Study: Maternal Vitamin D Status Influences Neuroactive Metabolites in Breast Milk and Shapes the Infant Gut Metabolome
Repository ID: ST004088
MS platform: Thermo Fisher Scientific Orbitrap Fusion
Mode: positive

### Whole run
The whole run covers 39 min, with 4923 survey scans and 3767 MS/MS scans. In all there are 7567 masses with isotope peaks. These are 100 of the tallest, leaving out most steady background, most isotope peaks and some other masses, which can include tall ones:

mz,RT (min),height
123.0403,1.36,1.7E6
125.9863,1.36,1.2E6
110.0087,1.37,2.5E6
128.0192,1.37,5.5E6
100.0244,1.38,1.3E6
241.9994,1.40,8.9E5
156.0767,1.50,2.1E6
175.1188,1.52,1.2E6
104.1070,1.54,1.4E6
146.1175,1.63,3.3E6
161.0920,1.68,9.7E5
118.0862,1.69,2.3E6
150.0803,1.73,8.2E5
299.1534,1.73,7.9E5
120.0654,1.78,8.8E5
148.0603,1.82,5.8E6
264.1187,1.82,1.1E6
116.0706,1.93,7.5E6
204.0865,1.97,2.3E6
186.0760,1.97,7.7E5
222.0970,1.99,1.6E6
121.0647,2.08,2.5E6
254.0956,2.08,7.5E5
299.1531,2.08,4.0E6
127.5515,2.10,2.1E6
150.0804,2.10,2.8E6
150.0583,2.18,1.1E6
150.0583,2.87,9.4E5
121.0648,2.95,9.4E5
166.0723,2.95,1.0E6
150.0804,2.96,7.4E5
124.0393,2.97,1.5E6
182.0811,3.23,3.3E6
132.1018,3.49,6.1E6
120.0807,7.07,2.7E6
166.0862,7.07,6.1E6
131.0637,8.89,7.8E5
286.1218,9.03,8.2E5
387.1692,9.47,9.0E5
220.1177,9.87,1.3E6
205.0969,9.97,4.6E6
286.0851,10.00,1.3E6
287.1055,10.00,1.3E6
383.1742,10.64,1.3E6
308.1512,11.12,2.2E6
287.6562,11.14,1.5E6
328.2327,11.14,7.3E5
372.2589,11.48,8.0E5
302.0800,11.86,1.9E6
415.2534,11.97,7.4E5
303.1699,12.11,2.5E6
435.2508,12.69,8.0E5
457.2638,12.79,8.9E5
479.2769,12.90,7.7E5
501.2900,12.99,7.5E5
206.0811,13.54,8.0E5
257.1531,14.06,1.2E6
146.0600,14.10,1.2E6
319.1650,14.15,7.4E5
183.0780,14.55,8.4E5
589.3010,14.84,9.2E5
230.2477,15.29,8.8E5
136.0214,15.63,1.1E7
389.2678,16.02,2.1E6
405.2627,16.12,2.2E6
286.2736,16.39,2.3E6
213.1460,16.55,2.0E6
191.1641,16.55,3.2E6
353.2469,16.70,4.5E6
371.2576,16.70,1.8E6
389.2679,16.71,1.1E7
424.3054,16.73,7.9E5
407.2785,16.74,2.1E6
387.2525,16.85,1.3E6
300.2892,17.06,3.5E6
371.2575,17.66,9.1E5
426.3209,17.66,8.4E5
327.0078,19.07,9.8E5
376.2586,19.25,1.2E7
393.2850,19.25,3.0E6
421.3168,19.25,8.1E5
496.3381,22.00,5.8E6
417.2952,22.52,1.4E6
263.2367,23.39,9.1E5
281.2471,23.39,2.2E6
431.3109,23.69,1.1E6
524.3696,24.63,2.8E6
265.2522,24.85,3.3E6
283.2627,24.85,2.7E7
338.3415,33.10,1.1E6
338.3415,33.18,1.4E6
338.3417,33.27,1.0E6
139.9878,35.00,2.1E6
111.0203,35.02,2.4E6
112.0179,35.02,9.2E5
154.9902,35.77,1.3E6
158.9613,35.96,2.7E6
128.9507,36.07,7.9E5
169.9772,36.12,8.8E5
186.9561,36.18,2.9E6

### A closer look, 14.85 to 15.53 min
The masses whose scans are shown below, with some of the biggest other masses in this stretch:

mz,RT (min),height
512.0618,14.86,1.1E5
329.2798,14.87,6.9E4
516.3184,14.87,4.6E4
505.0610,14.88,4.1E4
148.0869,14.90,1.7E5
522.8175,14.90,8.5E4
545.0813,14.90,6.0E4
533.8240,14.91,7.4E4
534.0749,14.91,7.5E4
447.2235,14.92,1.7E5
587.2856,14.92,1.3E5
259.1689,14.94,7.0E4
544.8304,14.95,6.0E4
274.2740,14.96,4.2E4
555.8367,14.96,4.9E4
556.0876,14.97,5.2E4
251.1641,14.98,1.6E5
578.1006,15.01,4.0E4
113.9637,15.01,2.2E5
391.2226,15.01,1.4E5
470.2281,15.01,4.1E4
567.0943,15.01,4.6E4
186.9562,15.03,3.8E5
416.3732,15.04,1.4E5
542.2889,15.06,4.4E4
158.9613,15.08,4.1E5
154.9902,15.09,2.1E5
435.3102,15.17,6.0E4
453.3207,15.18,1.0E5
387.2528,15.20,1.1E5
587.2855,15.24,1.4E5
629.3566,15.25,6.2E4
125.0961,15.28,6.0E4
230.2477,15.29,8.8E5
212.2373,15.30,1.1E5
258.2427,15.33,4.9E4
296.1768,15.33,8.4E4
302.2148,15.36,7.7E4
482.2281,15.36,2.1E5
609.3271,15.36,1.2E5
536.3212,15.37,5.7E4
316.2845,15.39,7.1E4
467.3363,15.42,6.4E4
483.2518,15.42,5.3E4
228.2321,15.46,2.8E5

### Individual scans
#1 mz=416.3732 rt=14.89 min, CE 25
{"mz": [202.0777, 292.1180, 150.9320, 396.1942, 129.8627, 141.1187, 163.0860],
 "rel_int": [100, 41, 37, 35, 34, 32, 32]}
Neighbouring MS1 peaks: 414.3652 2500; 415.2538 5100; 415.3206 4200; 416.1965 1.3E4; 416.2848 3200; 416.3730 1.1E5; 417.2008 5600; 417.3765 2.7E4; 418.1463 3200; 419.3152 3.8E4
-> Ion formula probably C24H50NO4+. A better scan would help confirm this.

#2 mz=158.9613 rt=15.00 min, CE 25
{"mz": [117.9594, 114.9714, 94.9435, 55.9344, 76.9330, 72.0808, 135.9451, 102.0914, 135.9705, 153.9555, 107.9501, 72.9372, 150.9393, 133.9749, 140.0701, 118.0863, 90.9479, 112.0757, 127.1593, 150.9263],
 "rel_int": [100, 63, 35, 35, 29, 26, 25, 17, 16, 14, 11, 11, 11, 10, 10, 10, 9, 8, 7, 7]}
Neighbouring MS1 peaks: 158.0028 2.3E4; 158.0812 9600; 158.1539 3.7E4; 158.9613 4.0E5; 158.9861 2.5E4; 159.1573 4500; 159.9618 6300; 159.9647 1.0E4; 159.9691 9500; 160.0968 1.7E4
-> Likely salt cluster ion.

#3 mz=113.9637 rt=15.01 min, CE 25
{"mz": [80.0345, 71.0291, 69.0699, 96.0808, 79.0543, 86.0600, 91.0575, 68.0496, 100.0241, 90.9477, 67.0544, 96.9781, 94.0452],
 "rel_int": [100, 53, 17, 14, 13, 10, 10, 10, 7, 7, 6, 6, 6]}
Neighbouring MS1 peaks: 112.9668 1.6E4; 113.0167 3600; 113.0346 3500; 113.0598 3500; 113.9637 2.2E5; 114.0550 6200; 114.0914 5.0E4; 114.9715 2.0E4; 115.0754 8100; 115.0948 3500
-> No confident match or formula.

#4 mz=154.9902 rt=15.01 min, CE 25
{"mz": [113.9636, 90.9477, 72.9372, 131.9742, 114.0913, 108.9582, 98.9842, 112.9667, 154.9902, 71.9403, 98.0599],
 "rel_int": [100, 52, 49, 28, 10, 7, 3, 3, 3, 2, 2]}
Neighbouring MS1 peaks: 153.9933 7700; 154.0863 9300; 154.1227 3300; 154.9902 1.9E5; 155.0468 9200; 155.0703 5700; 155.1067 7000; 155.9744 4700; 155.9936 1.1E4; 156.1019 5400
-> Likely inorganic or metal-containing ion.

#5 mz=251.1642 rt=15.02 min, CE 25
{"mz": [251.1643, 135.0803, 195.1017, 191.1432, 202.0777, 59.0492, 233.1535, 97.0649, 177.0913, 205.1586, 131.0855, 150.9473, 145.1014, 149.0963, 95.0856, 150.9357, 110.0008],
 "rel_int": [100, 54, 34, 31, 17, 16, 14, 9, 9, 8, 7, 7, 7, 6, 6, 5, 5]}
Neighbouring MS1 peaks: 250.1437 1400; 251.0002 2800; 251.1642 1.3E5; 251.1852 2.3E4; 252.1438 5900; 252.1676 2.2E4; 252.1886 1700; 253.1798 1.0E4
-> Composition C15H23O3+; not identified further.
Fragment ions:
- 59.0492 = C3H7O+
- 95.0856 = C7H11+
- 97.0649 = C6H9O+
- 131.0855 = C10H11+
- 135.0803 = C9H11O+
- 145.1014 = C11H13+
- 149.0963 = C10H13O+
- 177.0913 = C11H13O2+
- 191.1432 = C13H19O+
- 195.1017 = C11H15O3+
- 205.1586 = C14H21O+
- 233.1535 = C15H21O2+
- 251.1643 = C15H23O3+ precursor

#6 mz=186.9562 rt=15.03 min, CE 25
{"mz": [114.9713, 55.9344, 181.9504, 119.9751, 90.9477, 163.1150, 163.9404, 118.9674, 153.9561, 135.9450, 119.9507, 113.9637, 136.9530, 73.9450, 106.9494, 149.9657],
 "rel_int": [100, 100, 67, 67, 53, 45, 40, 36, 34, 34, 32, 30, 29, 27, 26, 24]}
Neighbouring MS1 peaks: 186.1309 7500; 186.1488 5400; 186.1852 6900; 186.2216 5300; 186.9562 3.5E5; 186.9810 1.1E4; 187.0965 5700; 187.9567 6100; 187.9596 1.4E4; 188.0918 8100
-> Likely inorganic or metal-containing ion.

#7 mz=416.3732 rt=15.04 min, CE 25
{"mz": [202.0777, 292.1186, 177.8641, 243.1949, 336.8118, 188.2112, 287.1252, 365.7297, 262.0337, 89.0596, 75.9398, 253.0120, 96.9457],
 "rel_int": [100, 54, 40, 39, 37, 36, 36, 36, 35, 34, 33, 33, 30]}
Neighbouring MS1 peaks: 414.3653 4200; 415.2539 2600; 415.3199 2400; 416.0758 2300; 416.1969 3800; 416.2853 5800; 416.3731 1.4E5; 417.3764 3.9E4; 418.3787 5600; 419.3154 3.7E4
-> Ion formula probably C24H50NO4+. Much of the strong signal is not assigned to this ion.

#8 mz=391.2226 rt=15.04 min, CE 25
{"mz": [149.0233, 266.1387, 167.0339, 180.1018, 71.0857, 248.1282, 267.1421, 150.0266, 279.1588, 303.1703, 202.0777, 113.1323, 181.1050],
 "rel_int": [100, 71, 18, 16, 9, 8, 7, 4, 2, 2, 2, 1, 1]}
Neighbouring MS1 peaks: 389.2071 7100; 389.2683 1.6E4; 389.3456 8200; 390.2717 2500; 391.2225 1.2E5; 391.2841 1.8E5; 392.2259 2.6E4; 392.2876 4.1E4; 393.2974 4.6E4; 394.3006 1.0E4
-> Ion formula probably C21H31N2O5+. The call may need more than this one scan. The spectrum may be mixed.
Fragment ions:
- 71.0857 = C5H11+
- 149.0233 = C8H5O3+
- 167.0339 = C8H7O4+
- 180.1018 = C10H14NO2+
- 248.1282 = C14H18NO3+
- 266.1387 = C14H20NO4+

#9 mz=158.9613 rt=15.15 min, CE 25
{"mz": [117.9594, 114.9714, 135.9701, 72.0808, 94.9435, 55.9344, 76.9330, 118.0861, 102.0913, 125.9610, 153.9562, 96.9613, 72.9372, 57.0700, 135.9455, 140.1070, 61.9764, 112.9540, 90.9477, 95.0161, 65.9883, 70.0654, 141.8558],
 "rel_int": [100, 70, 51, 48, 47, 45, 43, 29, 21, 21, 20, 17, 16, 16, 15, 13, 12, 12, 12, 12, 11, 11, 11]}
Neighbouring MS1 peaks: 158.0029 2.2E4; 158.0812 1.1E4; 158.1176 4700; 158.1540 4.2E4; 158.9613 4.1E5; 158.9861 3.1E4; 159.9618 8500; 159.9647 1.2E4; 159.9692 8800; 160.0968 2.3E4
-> Likely salt cluster ion.

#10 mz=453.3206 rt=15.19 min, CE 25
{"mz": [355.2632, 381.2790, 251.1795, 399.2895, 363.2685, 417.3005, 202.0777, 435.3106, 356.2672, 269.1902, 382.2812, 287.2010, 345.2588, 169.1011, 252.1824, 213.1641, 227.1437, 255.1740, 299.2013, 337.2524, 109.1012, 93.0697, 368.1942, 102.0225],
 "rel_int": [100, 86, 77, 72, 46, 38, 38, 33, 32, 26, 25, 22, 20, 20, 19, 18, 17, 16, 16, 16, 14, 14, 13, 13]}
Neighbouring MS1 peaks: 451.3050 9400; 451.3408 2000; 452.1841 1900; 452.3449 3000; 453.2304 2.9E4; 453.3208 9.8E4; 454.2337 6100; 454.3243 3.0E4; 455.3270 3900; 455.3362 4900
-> Ion formula probably C26H45O6+. Likely class: Steroids and steroid derivatives.
Fragment ions:
- 93.0697 = C7H9+
- 109.1012 = C8H13+
- 169.1011 = C13H13+
- 213.1641 = C16H21+
- 227.1437 = C16H19O+
- 337.2524 = C24H33O+
- 355.2632 = C24H35O2+
- 363.2685 = C26H35O+
- 381.2790 = C26H37O2+
- 399.2895 = C26H39O3+
- 417.3005 = C26H41O4+
- 435.3106 = C26H43O5+

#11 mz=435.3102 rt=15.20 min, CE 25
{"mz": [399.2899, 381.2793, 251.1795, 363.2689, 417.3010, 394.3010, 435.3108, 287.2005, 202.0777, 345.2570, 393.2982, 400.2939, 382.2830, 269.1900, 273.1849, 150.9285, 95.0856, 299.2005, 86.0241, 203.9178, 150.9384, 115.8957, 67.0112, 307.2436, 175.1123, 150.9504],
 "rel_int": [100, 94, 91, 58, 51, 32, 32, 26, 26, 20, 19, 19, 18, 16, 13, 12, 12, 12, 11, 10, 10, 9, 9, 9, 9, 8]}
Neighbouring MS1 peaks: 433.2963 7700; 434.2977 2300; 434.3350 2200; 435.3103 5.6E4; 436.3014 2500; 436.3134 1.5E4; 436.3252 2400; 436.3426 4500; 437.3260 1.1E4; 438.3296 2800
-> Elutes with scan 10, which has this ion among its fragments, so it may be a piece formed before the scan. Without that clue: Composition C26H43O5+; not identified further. Likely class: Steroids and steroid derivatives.
Fragment ions:
- 95.0856 = C7H11+
- 175.1123 = C12H15O+
- 273.1849 = C18H25O2+
- 287.2005 = C19H27O2+
- 345.2570 = C26H33+
- 363.2689 = C26H35O+
- 381.2793 = C26H37O2+
- 399.2899 = C26H39O3+
- 417.3010 = C26H41O4+
- 435.3108 = C26H43O5+ precursor

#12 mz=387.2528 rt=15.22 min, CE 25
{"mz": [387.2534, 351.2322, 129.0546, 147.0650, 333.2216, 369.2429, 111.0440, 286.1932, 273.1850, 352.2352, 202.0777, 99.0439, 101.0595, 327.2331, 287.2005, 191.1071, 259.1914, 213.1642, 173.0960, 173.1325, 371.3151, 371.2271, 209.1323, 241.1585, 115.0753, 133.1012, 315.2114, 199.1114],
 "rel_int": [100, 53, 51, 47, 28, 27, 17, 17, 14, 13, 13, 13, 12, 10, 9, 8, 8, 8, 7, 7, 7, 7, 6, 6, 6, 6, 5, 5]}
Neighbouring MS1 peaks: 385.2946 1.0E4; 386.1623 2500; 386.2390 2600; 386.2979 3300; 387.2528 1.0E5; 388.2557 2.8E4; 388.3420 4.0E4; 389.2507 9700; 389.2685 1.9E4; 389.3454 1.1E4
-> Composition C24H35O4+; not identified further. Likely class: Steroids and steroid derivatives.
Fragment ions:
- 99.0439 = C5H7O2+
- 101.0595 = C5H9O2+
- 111.0440 = C6H7O2+
- 115.0753 = C6H11O2+
- 129.0546 = C6H9O3+
- 133.1012 = C10H13+
- 147.0650 = C6H11O4+
- 173.0960 = C12H13O+
- 173.1325 = C13H17+
- 191.1071 = C12H15O2+
- 199.1114 = C14H15O+
- 209.1323 = C16H17+
- 213.1642 = C16H21+
- 241.1585 = C17H21O+
- 273.1850 = C18H25O2+
- 286.1932 = C19H26O2+•
- 287.2005 = C19H27O2+
- 315.2114 = C24H27+
- 333.2216 = C24H29O+
- 351.2322 = C24H31O2+
- 369.2429 = C24H33O3+
- 387.2534 = C24H35O4+ precursor

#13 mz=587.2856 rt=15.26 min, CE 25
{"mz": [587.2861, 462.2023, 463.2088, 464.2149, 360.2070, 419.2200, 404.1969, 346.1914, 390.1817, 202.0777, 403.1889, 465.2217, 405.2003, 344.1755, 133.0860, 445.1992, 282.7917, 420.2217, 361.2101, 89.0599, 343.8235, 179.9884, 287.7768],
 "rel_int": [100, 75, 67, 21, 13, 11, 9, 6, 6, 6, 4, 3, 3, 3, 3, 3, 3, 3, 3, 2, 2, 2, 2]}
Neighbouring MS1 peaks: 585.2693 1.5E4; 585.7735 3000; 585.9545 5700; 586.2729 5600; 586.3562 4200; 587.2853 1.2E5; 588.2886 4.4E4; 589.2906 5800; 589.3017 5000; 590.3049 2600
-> C33H39N4O6+; most likely C33H38N4O6 as [M+H]+. No structure assigned. Likely class: Tetrapyrroles and derivatives.
Candidates for C33H38N4O6 [M+H]+, with the chance of each:
- C=CC1=C(C)C(=O)NC1=CC1=NC(=Cc2[nH]c(CC3NC(=O)C(CC)=C3C)c(C)c2CCC(=O)O)C(CCC(=O)O)=C1C (in silico): 0.12
- not listed: 0.88
Fragment ions:
- 346.1914 = C22H24N3O+
- 360.2070 = C23H26N3O+
- 390.1817 = C23H24N3O3+
- 404.1969 = C24H26N3O3+
- 462.2023 = C26H28N3O5+
- 463.2088 = C26H29N3O5+•
- 587.2861 = C33H39N4O6+ precursor

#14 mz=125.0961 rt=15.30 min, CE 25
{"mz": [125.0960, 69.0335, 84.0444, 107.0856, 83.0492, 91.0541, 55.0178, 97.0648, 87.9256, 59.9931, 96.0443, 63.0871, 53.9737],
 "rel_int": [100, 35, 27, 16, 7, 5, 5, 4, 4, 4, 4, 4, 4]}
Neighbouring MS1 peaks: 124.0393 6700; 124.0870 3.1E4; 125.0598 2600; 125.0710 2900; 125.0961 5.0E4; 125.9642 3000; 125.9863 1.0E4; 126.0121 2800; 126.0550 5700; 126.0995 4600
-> C8H13O+; most likely C8H12O as [M+H]+. No structure assigned. Likely class: Organooxygen compounds.
Candidates for C8H12O [M+H]+, with the chance of each:
- 3,5-Dimethyl-2-cyclohexen-1-one, CC1=CC(=O)CC(C)C1: 0.25
- 3,4,4-Trimethyl-2-cyclopenten-1-one, CC1=CC(=O)CC1(C)C: 0.07
- 3,5,5-trimethyl-2-cyclopenten-1-one, CC1=CC(=O)C(C)(C)C1: 0.06
- 2-methylhepta-2,5-dien-4-one, CC=CC(=O)C=C(C)C: 0.05
- 3,6-dimethylcyclohex-2-en-1-one, CC1=CC(=O)C(C)CC1: 0.05
- not listed: 0.52
Fragment ions:
- 55.0178 = C3H3O+
- 69.0335 = C4H5O+
- 83.0492 = C5H7O+
- 91.0541 = C7H7+
- 97.0648 = C6H9O+
- 107.0856 = C8H11+
- 125.0960 = C8H13O+ precursor

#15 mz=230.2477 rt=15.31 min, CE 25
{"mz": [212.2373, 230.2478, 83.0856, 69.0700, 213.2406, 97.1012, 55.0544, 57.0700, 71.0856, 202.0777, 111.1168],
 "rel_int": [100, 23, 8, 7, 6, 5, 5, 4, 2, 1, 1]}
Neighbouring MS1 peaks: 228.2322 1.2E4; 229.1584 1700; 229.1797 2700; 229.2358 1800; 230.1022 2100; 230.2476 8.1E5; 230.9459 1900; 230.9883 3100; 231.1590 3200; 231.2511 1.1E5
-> C14H32NO+; most likely C14H31NO as [M+H]+. No structure assigned.
Fragment ions:
- 55.0544 = C4H7+
- 69.0700 = C5H9+
- 83.0856 = C6H11+
- 97.1012 = C7H13+
- 212.2373 = C14H30N+
- 230.2478 = C14H32NO+ precursor

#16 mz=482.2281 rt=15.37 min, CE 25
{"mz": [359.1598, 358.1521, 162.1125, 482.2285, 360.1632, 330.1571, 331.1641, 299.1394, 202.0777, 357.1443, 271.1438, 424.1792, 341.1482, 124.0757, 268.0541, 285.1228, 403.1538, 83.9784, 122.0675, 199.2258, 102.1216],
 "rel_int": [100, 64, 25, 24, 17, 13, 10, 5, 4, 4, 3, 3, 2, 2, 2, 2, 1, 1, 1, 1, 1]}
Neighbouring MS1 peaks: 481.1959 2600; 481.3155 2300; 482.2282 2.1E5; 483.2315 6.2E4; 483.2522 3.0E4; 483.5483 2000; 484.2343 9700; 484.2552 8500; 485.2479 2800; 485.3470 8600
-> C26H32N3O6+; most likely C26H31N3O6 as [M+H]+. No structure assigned. Likely class: Tetrapyrroles and derivatives.
Fragment ions:
- 162.1125 = C7H16NO3+
- 299.1394 = C17H19N2O3+
- 330.1571 = C18H22N2O4+•
- 331.1641 = C18H23N2O4+
- 358.1521 = C19H22N2O5+•
- 359.1598 = C19H23N2O5+
- 482.2285 = C26H32N3O6+ precursor

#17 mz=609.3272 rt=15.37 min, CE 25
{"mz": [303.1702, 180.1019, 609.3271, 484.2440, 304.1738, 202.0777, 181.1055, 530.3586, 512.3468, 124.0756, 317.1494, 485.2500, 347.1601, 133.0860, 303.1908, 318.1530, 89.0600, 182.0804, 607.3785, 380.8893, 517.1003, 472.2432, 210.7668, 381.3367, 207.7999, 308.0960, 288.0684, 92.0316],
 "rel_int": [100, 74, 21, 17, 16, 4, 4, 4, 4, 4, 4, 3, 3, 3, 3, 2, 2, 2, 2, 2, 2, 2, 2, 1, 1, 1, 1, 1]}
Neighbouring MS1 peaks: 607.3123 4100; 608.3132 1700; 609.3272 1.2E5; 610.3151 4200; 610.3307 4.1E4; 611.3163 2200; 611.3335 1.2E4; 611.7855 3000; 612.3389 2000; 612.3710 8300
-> C33H45N4O7+; most likely C33H44N4O7 as [M+H]+. No structure assigned. Likely class: Tetrapyrroles and derivatives. A better scan would help confirm this.
Candidates for C33H44N4O7 [M+H]+, with the chance of each:
- CCC1=C(C)C(Cc2[nH]c(Cc3[nH]c(CC4NC(=O)C(C)=C4CCO)c(C)c3CCC(=O)O)c(CCC(=O)O)c2C)NC1=O: 0.25
- CC=C1C(=O)NC(Cc2[nH]c(Cc3[nH]c(=CC4NC(=O)C(C)C4CC)c(=CO)c3CCC(=O)O)c(CCC(=O)O)c2C)C1C: 0.03
- CCC1C(=O)NC(Cc2[nH]c(Cc3[nH]c(C=C4NC(=O)C(C)C4CC)c(C)c3CCC(=O)O)c(CCC(=O)O)c2C)C1=CO: 0.03
- not listed: 0.69
Fragment ions:
- 180.1019 = C10H14NO2+
- 303.1702 = C17H23N2O3+
- 484.2440 = C26H34N3O6+
- 609.3271 = C33H45N4O7+ precursor

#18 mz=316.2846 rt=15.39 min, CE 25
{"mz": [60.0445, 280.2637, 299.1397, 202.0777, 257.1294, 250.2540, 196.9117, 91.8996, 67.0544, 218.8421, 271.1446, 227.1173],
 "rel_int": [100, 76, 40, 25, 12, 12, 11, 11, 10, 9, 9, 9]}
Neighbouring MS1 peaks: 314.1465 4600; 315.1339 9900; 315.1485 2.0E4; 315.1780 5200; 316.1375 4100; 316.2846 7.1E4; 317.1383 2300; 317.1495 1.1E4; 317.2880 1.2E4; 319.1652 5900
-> Composition C18H38NO3+; not identified further.
Candidates for C18H37NO3 [M+H]+, with the chance of each:
- Prosopine, CC(O)CCCCCCCCCCC1CCC(O)C(CO)N1: 0.10
- not listed: 0.90
Fragment ions:
- 60.0445 = C2H6NO+
- 67.0544 = C5H7+
- 280.2637 = C18H34NO+

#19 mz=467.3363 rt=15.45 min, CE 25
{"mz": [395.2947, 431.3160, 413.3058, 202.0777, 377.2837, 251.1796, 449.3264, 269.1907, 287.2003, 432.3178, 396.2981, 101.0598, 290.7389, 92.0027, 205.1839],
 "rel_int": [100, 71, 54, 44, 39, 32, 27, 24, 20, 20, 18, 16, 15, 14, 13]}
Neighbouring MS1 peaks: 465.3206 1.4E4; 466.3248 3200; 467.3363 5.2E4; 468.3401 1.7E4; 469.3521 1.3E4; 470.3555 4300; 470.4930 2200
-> Composition C27H47O6+; not identified further.
Fragment ions:
- 101.0598 = C5H9O2+
- 251.1796 = C19H23+
- 377.2837 = C27H37O+
- 395.2947 = C27H39O2+
- 413.3058 = C27H41O3+
- 431.3160 = C27H43O4+
- 449.3264 = C27H45O5+

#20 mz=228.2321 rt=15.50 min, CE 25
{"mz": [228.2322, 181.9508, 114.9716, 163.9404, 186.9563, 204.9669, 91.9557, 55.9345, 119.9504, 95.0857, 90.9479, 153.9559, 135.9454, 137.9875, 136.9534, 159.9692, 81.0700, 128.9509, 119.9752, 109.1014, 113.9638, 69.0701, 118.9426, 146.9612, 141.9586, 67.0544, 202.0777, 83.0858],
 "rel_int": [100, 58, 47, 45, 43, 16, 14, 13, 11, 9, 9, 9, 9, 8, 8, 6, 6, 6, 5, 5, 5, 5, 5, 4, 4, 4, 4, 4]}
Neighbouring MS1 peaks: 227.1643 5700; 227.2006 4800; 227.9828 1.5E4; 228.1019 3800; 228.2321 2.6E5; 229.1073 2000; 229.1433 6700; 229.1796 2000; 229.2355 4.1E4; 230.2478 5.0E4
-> Ion formula probably C14H30NO+. The call may need more than this one scan. Much of the strong signal is not assigned to this ion.

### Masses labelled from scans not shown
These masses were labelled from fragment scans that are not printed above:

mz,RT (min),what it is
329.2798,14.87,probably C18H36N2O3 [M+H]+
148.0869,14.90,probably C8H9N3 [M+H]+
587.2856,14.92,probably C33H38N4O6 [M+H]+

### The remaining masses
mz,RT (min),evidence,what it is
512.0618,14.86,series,"likely a PEG-type polymer or detergent, in a series 44.026 Da apart in neutral mass"
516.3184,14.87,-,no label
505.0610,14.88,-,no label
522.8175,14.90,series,"likely a PEG-type polymer or detergent, in a series 44.026 Da apart in neutral mass"
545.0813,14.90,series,"likely a PEG-type polymer or detergent, in a series 44.026 Da apart in neutral mass"
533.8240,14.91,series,"likely a PEG-type polymer or detergent, in a series 44.026 Da apart in neutral mass"
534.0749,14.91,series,"likely a PEG-type polymer or detergent, in a series 44.026 Da apart in neutral mass"
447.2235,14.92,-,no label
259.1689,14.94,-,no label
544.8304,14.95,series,"likely a PEG-type polymer or detergent, in a series 44.026 Da apart in neutral mass"
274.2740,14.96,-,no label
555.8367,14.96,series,"likely a PEG-type polymer or detergent, in a series 44.026 Da apart in neutral mass"
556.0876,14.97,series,"likely a PEG-type polymer or detergent, in a series 44.026 Da apart in neutral mass"
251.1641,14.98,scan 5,C15H23O3+
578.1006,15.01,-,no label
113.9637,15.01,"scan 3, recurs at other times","no label (perhaps background, or a peak's tail)"
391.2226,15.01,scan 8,tentatively C21H31N2O5+ (the spectrum may be mixed)
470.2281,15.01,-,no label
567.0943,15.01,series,"likely a PEG-type polymer or detergent, in a series 44.026 Da apart in neutral mass"
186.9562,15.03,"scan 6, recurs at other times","probably an inorganic or metal-containing ion (perhaps background, or a peak's tail)"
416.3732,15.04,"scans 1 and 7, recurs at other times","tentatively C24H50NO4+ (perhaps background, or a peak's tail)"
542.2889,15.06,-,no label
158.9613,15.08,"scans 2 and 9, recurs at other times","probably a salt cluster ion (perhaps background, or a peak's tail)"
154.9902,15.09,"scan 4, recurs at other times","probably an inorganic or metal-containing ion (perhaps background, or a peak's tail)"
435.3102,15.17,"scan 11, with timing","C26H43O5+, probably an in-source fragment of the molecule that gives 453.3207 (tentatively C26H45O6+)"
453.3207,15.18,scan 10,tentatively C26H45O6+
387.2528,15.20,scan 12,C24H35O4+
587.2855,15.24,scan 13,probably C33H38N4O6 [M+H]+
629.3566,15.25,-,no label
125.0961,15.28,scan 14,probably C8H12O [M+H]+
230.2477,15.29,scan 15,probably C14H31NO [M+H]+
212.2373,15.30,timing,probably [M+H-H2O]+ of the molecule that gives 230.2477 (C14H31NO)
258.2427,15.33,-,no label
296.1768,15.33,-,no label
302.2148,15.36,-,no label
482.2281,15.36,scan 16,probably C26H31N3O6 [M+H]+
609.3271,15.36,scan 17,probably C33H44N4O7 [M+H]+
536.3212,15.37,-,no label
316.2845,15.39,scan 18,C18H38NO3+
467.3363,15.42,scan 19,C27H47O6+
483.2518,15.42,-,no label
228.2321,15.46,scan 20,tentatively C14H30NO+ (the spectrum may be mixed)

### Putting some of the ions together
- At 15.29 min, 2 masses probably come from one molecule, C14H31NO: 230.2477 [M+H]+ and 212.2373 [M+H-H2O]+.